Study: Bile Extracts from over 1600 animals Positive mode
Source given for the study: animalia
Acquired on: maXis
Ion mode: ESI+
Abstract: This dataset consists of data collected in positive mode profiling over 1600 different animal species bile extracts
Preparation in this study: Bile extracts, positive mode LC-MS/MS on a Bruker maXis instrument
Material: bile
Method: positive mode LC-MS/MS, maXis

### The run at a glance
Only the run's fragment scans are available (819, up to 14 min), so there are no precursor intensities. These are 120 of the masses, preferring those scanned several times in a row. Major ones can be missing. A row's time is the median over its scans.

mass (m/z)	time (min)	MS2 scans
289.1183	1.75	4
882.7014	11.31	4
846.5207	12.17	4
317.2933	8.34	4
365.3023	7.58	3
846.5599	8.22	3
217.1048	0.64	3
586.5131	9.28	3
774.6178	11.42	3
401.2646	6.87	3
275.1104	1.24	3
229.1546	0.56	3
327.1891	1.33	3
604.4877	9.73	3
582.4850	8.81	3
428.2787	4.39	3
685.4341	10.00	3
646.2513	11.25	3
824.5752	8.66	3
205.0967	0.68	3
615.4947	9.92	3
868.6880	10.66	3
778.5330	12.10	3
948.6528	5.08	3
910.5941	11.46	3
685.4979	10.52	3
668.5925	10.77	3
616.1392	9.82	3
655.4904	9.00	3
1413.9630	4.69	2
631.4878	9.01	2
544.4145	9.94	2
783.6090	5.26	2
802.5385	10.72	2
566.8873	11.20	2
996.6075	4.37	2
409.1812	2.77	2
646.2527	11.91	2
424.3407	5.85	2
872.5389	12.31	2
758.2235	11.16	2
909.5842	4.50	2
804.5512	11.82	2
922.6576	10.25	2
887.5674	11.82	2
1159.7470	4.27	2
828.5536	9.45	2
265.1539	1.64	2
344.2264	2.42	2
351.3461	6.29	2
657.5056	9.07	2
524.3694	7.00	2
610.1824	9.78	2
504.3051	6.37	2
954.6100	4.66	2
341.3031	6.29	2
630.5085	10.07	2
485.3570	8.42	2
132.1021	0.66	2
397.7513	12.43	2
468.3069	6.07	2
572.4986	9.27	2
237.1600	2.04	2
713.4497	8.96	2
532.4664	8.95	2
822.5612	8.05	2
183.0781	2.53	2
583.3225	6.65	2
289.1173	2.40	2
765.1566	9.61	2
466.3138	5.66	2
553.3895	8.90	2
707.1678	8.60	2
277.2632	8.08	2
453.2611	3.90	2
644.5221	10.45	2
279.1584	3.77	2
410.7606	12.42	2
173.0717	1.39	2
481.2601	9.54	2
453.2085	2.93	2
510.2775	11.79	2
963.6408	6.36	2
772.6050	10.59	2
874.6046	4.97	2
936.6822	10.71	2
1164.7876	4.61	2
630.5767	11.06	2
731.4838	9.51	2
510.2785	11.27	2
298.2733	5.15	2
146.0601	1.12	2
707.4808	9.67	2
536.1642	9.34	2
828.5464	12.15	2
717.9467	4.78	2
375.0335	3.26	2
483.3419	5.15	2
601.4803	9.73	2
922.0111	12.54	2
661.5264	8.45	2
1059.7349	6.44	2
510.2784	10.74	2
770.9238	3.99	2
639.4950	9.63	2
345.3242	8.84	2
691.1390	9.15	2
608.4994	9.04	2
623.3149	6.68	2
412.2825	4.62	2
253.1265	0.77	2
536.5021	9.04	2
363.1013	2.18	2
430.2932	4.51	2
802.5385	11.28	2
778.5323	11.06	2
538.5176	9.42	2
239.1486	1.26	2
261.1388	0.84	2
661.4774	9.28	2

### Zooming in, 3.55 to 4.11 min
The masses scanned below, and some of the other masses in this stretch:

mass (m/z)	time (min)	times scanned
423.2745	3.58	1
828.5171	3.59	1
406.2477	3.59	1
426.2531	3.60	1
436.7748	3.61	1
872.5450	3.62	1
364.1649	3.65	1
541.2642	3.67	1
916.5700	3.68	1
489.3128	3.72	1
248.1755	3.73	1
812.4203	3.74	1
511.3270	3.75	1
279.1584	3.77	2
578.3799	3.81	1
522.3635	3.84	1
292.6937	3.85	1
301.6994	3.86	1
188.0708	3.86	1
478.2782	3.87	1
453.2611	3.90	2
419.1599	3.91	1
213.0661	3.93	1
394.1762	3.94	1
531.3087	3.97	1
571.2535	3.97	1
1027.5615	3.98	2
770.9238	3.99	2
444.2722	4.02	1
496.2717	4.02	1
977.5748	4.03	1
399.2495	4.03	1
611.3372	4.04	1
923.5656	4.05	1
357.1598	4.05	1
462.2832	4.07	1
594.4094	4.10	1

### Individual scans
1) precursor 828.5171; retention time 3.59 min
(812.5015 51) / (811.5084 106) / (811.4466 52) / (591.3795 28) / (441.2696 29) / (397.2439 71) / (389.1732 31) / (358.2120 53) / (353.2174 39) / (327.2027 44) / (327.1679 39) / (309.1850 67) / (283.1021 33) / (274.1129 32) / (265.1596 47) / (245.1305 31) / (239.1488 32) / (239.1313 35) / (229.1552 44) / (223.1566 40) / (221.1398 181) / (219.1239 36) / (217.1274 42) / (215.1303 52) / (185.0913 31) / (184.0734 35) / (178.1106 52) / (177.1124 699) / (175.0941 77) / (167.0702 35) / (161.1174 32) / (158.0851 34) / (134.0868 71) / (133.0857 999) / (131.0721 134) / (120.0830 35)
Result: [M+NH4]+ of C36H74O19, probably OCCOCCOCCOCCOCCOCCOCCOCCOCCOCCOCCOCCOCCOCCOCCOCCOCCOCCO. Confidence 0.73.
Possible structures for C36H74O19 [M+NH4]+ (probability):
  OCCOCCOCCOCCOCCOCCOCCOCCOCCOCCOCCOCCOCCOCCOCCOCCOCCOCCO: 0.73
  not listed: 0.27
Assigned peaks:
  397.2439 C18H37O9+ from *CCOCCOCCOCCOCCOCCOCCOCCOCCO
  327.2027 C14H31O8+ from *OCCOCCOCCOCCOCCOCCOCCO
  309.1850 C21H25O2+
  265.1596 C19H21O+
  177.1124 C8H17O4+ from *CCOCCOCCOCCO
  133.0857 C6H13O3+ from *CCOCCOCCO

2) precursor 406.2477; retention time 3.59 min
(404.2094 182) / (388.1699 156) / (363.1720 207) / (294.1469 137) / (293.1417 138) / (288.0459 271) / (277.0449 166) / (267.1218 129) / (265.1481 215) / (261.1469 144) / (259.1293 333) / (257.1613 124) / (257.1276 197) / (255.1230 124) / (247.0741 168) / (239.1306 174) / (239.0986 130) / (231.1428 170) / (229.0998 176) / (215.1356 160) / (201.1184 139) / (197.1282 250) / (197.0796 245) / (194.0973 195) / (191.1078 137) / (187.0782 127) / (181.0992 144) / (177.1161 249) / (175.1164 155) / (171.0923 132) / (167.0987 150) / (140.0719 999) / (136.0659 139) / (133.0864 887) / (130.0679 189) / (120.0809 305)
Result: Fragments with one fitting formula: 140.0719 C7H10NO2+, 120.0809 C8H10N+.

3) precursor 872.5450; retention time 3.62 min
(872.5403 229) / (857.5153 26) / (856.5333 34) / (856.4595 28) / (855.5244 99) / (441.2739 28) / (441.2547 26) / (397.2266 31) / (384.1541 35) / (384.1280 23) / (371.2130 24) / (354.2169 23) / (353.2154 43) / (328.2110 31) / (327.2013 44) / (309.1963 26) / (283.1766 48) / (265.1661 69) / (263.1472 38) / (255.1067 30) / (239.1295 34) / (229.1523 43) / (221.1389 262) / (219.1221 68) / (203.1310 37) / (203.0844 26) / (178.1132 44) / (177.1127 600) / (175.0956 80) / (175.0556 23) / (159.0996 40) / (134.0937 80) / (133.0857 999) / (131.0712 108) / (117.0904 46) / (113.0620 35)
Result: C38H82NO20+; most likely C38H78O20 as [M+NH4]+. No structure assigned. Confidence 0.84. Likely class: Organooxygen compounds.
Possible structures for C38H78O20 [M+NH4]+ (probability):
  OCCOCCOCCOCCOCCOCCOCCOCCOCCOCCOCCOCCOCCOCCOCCOCCOCCOCCOCCO: 0.47
  not listed: 0.53
Assigned peaks:
  872.5403 C38H82NO20+ (precursor)
  353.2154 C16H33O8+
  327.2013 C14H31O8+
  283.1766 C12H27O7+
  221.1389 C10H21O5+
  219.1221 C10H19O5+
  177.1127 C8H17O4+
  175.0956 C8H15O4+
  133.0857 C6H13O3+
  131.0712 C6H11O3+
  117.0904 C6H13O2+

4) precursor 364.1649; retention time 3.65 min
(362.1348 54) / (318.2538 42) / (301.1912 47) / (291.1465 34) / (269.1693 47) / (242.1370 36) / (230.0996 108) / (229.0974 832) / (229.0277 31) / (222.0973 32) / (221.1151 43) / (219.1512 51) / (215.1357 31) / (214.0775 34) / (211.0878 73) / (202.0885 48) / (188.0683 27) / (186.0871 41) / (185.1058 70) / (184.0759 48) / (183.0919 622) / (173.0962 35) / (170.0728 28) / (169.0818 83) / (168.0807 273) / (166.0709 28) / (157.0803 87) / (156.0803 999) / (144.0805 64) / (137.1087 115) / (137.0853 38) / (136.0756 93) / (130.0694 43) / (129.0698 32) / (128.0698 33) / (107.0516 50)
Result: C21H22N3O3+; most likely C21H21N3O3 as [M+H]+. No structure assigned. Confidence 0.87.
Possible structures for C21H21N3O3 [M+H]+ (probability):
  O=C(Cc1ccccc1)NCC1NC(C(=O)O)Cc2c1[nH]c1ccccc21 (in silico): 0.22
  not listed: 0.78
Assigned peaks:
  229.0974 C13H13N2O2+
  211.0878 C13H11N2O+
  186.0871 C7H12N3O3+
  185.1058 C12H13N2+
  184.0759 C12H10NO+
  183.0919 C12H11N2+
  168.0807 C12H10N+
  156.0803 C11H10N+
  144.0805 C10H10N+
  136.0756 C8H10NO+

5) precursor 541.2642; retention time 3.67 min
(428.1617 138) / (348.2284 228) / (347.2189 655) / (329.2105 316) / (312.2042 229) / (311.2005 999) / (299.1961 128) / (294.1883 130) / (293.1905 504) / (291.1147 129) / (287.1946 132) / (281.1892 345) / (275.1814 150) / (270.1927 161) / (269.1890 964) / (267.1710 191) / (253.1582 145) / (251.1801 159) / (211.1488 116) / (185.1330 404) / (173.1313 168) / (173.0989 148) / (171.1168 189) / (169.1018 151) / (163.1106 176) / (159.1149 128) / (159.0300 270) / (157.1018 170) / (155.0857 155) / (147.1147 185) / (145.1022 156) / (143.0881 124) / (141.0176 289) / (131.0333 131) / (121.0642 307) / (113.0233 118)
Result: C27H41O11+; most likely C27H40O11 as [M+H]+. No structure assigned. Confidence 0.91. Likely class: Steroids and steroid derivatives.
Assigned peaks:
  347.2189 C21H31O4+
  329.2105 C21H29O3+
  311.2005 C21H27O2+
  293.1905 C21H25O+
  291.1147 C23H15+
  281.1892 C20H25O+
  275.1814 C21H23+
  269.1890 C19H25O+
  253.1582 C18H21O+
  251.1801 C19H23+
  211.1488 C16H19+
  185.1330 C14H17+
  173.1313 C13H17+
  171.1168 C13H15+
  169.1018 C13H13+
  163.1106 C11H15O+
  159.0300 C6H7O5+
  157.1018 C12H13+
  155.0857 C12H11+
  145.1022 C11H13+
  141.0176 C6H5O4+
  131.0333 C5H7O4+
  121.0642 C8H9O+
  113.0233 C5H5O3+

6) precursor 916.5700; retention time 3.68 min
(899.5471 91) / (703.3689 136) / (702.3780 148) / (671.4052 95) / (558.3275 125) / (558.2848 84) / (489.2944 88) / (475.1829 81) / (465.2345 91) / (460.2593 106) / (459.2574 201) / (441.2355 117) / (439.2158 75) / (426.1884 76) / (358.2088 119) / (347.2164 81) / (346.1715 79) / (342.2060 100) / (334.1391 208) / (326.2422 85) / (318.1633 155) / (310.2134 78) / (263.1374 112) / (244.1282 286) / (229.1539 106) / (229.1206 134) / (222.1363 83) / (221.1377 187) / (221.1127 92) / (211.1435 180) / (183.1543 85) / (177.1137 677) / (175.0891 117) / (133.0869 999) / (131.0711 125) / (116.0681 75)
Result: Best ion formula, uncertain: C40H86NO21+. Confidence 0.58.
Assigned peaks:
  899.5471 C40H83O21+ (loss of NH3)
  465.2345 C21H37O11+
  459.2574 C23H39O9+
  439.2158 C19H35O11+
  358.2088 C14H32NO9+
  346.1715 C12H28NO10+
  342.2060 C21H28NO3+
  229.1206 C15H17O2+
  221.1377 C10H21O5+
  133.0869 C6H13O3+
  131.0711 C6H11O3+

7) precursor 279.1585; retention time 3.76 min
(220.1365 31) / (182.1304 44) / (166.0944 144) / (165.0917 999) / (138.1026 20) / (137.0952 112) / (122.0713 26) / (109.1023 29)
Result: C16H23O4+; most likely C16H22O4 as [M+H]+. No structure assigned. Confidence 0.94.
Possible structures for C16H22O4 [M+H]+ (probability):
  alpha-Cehc, Cc1c(C)c2c(c(C)c1O)CCC(C)(CCC(=O)O)O2: 0.22
  Cc1c(C)c2c(c(C)c1O)CC(CC(=O)O)C(C)(C)O2: 0.15
  CCC1(C(=O)OC)CCc2c(C)c(O)c(C)c(C)c2O1: 0.04
  alpha-tocopheronolactone, Cc1c(C)c(O)c(CCC2(C)CCC(=O)O2)c(C)c1O: 0.04
  CCOC(=O)C1(C)CCc2c(C)c(O)c(C)c(C)c2O1: 0.03
  not listed: 0.52
Assigned peaks:
  165.0917 C10H13O2+
  137.0952 C9H13O+

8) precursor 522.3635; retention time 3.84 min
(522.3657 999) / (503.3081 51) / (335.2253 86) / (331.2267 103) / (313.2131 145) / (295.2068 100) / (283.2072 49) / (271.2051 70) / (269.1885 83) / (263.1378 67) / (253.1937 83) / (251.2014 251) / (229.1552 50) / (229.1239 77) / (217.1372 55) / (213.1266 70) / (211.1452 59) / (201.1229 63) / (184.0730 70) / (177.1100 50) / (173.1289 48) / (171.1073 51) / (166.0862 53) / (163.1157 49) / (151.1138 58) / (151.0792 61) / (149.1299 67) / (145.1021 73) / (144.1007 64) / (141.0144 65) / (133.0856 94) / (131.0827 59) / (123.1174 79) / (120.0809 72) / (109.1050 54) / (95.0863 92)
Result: Fragments with one fitting formula: 123.1174 C9H15+, 120.0809 C8H10N+, 95.0863 C7H11+.

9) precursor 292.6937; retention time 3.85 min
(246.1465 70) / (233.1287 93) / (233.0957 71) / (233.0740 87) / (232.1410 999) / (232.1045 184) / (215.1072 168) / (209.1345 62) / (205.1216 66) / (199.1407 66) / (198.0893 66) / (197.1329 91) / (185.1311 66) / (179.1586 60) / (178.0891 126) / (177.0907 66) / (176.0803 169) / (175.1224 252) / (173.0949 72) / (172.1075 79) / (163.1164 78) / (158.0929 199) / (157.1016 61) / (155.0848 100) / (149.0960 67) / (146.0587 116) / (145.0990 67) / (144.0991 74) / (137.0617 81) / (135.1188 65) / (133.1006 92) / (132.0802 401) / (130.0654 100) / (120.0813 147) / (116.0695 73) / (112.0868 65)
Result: No annotation.

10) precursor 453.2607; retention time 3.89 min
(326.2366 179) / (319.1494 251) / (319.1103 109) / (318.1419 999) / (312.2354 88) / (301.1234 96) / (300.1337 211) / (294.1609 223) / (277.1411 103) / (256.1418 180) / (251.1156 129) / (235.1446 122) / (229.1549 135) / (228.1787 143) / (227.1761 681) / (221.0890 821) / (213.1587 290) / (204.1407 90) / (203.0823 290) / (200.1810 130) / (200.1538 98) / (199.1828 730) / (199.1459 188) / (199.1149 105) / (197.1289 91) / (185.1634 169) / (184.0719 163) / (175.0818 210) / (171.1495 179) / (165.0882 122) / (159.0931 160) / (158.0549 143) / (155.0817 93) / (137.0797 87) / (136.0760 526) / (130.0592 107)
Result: Best ion formula, uncertain: C26H38NaO5+. This ion alone may not settle the call.

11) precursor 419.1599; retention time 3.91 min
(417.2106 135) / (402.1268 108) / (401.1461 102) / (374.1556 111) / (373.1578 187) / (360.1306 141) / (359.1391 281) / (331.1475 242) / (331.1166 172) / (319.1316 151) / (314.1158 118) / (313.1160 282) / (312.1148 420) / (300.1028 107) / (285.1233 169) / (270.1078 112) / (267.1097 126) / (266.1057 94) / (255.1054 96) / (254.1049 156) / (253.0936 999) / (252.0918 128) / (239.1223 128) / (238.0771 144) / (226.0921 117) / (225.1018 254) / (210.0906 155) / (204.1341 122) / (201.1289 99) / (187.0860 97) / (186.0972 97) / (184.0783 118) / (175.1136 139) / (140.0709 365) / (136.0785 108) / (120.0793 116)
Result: Best ion formula, uncertain: C24H23N2O5+. Confidence 0.55.
Possible structures for C24H22N2O5 [M+H]+ (probability):
  CCOc1cccc(Oc2ccc3nc(COc4cccc(C(=O)O)c4)n(C)c3c2)c1: 0.15
  not listed: 0.85
Assigned peaks:
  401.1461 C24H21N2O4+ (loss of H2O)
  359.1391 C22H19N2O3+ (loss of C2H4O2)
  319.1316 C21H19O3+
  314.1158 C21H16NO2+
  313.1160 C17H17N2O4+
  300.1028 C20H14NO2+
  285.1233 C16H17N2O3+
  225.1018 C14H13N2O+
  210.0906 C14H12NO+
  201.1289 C14H17O+
  187.0860 C11H11N2O+
  140.0709 C7H10NO2+
  120.0793 C8H10N+

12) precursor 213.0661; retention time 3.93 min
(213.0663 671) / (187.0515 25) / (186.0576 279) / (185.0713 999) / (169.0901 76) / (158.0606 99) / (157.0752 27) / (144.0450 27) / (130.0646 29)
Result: C12H8N2O2, seen as [M+H]+. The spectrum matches 2-Amino-3H-phenoxazin-3-one, c12ccccc1nc1cc(N)c(=O)cc-1o2 (MSI level 2).
Assigned peaks:
  213.0663 C12H9N2O2+ (precursor)
  185.0713 C11H9N2O+ (loss of CO)
  158.0606 C10H8NO+ (loss of C2HNO)
  157.0752 C10H9N2+ (loss of C2O2)
  144.0450 C9H6NO+ (loss of C3H3NO)
  130.0646 C9H8N+ (loss of C3HNO2)

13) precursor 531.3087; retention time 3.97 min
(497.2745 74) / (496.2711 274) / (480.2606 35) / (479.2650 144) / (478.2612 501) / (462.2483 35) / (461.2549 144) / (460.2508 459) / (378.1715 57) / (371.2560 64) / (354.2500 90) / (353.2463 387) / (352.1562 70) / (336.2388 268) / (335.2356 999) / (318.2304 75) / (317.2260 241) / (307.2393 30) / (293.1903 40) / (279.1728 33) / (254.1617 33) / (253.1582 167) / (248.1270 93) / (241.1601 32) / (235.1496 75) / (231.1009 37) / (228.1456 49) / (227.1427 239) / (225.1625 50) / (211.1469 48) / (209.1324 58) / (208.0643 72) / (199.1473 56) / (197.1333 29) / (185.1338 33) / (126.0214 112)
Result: C26H47N2O7S+; most likely C26H43NO7S as [M+NH4]+. No structure assigned. Confidence 0.92.
Possible structures for C26H43NO7S [M+NH4]+ (probability):
  7-oxo-taurodeoxycholate, CC(CCC(=O)NCCS(=O)(=O)O)C1CCC2C3C(=O)CC4CC(O)CCC4(C)C3CC(O)C12C: 0.48
  not listed: 0.52
Assigned peaks:
  496.2711 C26H42NO6S+ (loss of H2O + NH3)
  478.2612 C26H40NO5S+ (loss of 2 H2O + NH3)
  460.2508 C26H38NO4S+
  248.1270 C14H18NO3+
  227.1427 C16H19O+
  225.1625 C17H21+
  211.1469 C16H19+
  208.0643 C7H14NO4S+
  199.1473 C15H19+
  126.0214 C2H8NO3S+

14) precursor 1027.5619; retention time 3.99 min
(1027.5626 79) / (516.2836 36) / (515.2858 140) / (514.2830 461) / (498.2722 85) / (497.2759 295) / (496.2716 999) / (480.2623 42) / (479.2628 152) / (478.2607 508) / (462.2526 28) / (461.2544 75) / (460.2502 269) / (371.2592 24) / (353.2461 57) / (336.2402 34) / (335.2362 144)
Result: Elutes with scan 13, and together they fit one molecule, C26H43NO7S, as [M+NH4]+ there and [2M+H]+ here. So this ion is probably C52H87N2O14S2+.

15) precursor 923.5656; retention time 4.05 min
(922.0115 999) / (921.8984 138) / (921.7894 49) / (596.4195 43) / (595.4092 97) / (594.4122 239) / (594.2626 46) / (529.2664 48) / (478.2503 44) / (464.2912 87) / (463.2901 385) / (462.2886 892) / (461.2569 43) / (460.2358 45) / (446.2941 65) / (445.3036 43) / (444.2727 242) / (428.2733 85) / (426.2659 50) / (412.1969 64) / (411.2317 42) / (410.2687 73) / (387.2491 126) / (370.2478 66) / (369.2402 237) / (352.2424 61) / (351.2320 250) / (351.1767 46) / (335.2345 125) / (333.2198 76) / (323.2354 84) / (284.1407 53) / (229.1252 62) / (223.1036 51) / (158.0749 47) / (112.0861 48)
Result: Best ion formula, uncertain: C52H79N2O12+. This ion alone may not settle the call. Confidence 0.74.
Assigned peaks:
  594.4122 C37H56NO5+
  594.2626 C33H40NO9+
  478.2503 C36H32N+
  445.3036 C26H41N2O4+
  444.2727 C26H38NO5+
  412.1969 C20H30NO8+
  410.2687 C26H36NO3+
  351.2320 C24H31O2+

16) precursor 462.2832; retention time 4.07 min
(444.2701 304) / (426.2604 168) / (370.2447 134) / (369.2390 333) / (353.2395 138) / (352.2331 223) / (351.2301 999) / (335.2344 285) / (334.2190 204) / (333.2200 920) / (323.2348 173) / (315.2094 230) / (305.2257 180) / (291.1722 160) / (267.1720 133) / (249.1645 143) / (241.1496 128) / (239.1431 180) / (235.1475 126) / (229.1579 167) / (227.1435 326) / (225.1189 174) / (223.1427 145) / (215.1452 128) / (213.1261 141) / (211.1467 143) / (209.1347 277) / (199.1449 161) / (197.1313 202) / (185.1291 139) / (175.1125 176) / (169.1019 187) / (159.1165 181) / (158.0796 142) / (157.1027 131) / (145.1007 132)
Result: Ion formula C26H40NO6+; adduct and structure open. Confidence 0.98.
Assigned peaks:
  444.2701 C26H38NO5+ (loss of H2O)
  426.2604 C26H36NO4+ (loss of 2 H2O)
  369.2390 C24H33O3+ (loss of C2H7NO3)
  351.2301 C24H31O2+
  335.2344 C24H31O+
  333.2200 C24H29O+
  323.2348 C23H31O+
  315.2094 C24H27+
  305.2257 C23H29+
  267.1720 C19H23O+
  249.1645 C19H21+
  239.1431 C17H19O+
  235.1475 C18H19+
  229.1579 C16H21O+
  227.1435 C16H19O+
  213.1261 C15H17O+
  211.1467 C16H19+
  197.1313 C15H17+
  175.1125 C12H15O+
  169.1019 C13H13+
  159.1165 C12H15+
  158.0796 C7H12NO3+
  145.1007 C11H13+

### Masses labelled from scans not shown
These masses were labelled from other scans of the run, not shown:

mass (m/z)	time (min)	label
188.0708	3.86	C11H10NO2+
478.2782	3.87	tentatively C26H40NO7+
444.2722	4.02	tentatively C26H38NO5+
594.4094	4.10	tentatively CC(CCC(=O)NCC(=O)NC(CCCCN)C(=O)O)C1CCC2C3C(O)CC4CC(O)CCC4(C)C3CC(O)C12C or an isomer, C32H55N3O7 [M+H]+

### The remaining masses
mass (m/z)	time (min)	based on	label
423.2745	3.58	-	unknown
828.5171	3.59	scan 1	likely OCCOCCOCCOCCOCCOCCOCCOCCOCCOCCOCCOCCOCCOCCOCCOCCOCCOCCO, C36H74O19 [M+NH4]+, usually a lab contaminant
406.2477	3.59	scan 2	unknown
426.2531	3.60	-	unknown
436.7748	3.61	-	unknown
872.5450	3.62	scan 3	probably C38H78O20 [M+NH4]+
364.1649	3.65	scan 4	probably C21H21N3O3 [M+H]+
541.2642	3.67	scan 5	probably C27H40O11 [M+H]+
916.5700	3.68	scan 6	tentatively C40H86NO21+
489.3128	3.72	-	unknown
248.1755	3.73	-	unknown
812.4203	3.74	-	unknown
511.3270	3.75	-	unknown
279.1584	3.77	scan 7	probably C16H22O4 [M+H]+
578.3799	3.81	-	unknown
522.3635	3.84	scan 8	unknown
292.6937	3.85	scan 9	unknown
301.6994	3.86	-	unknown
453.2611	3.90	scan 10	tentatively C26H38NaO5+
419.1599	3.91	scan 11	tentatively C24H23N2O5+
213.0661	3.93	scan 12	putatively 2-Amino-3H-phenoxazin-3-one, C12H8N2O2 [M+H]+
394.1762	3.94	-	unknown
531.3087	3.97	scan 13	probably C26H43NO7S [M+NH4]+
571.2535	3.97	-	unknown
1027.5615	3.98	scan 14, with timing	probably [2M+H]+ of the molecule that gives 531.3087 (C26H43NO7S)
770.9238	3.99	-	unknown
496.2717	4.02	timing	probably [M+H-H2O]+ of the molecule that gives 531.3087 (C26H43NO7S)
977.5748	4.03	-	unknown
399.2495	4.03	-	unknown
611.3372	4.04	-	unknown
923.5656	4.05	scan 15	tentatively C52H79N2O12+
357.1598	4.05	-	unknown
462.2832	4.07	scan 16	C26H40NO6+

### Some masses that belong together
- At 3.97 min, 3 masses probably come from one molecule, C26H43NO7S: 531.3087 [M+NH4]+, 496.2717 [M+H-H2O]+ and 1027.5615 [2M+H]+.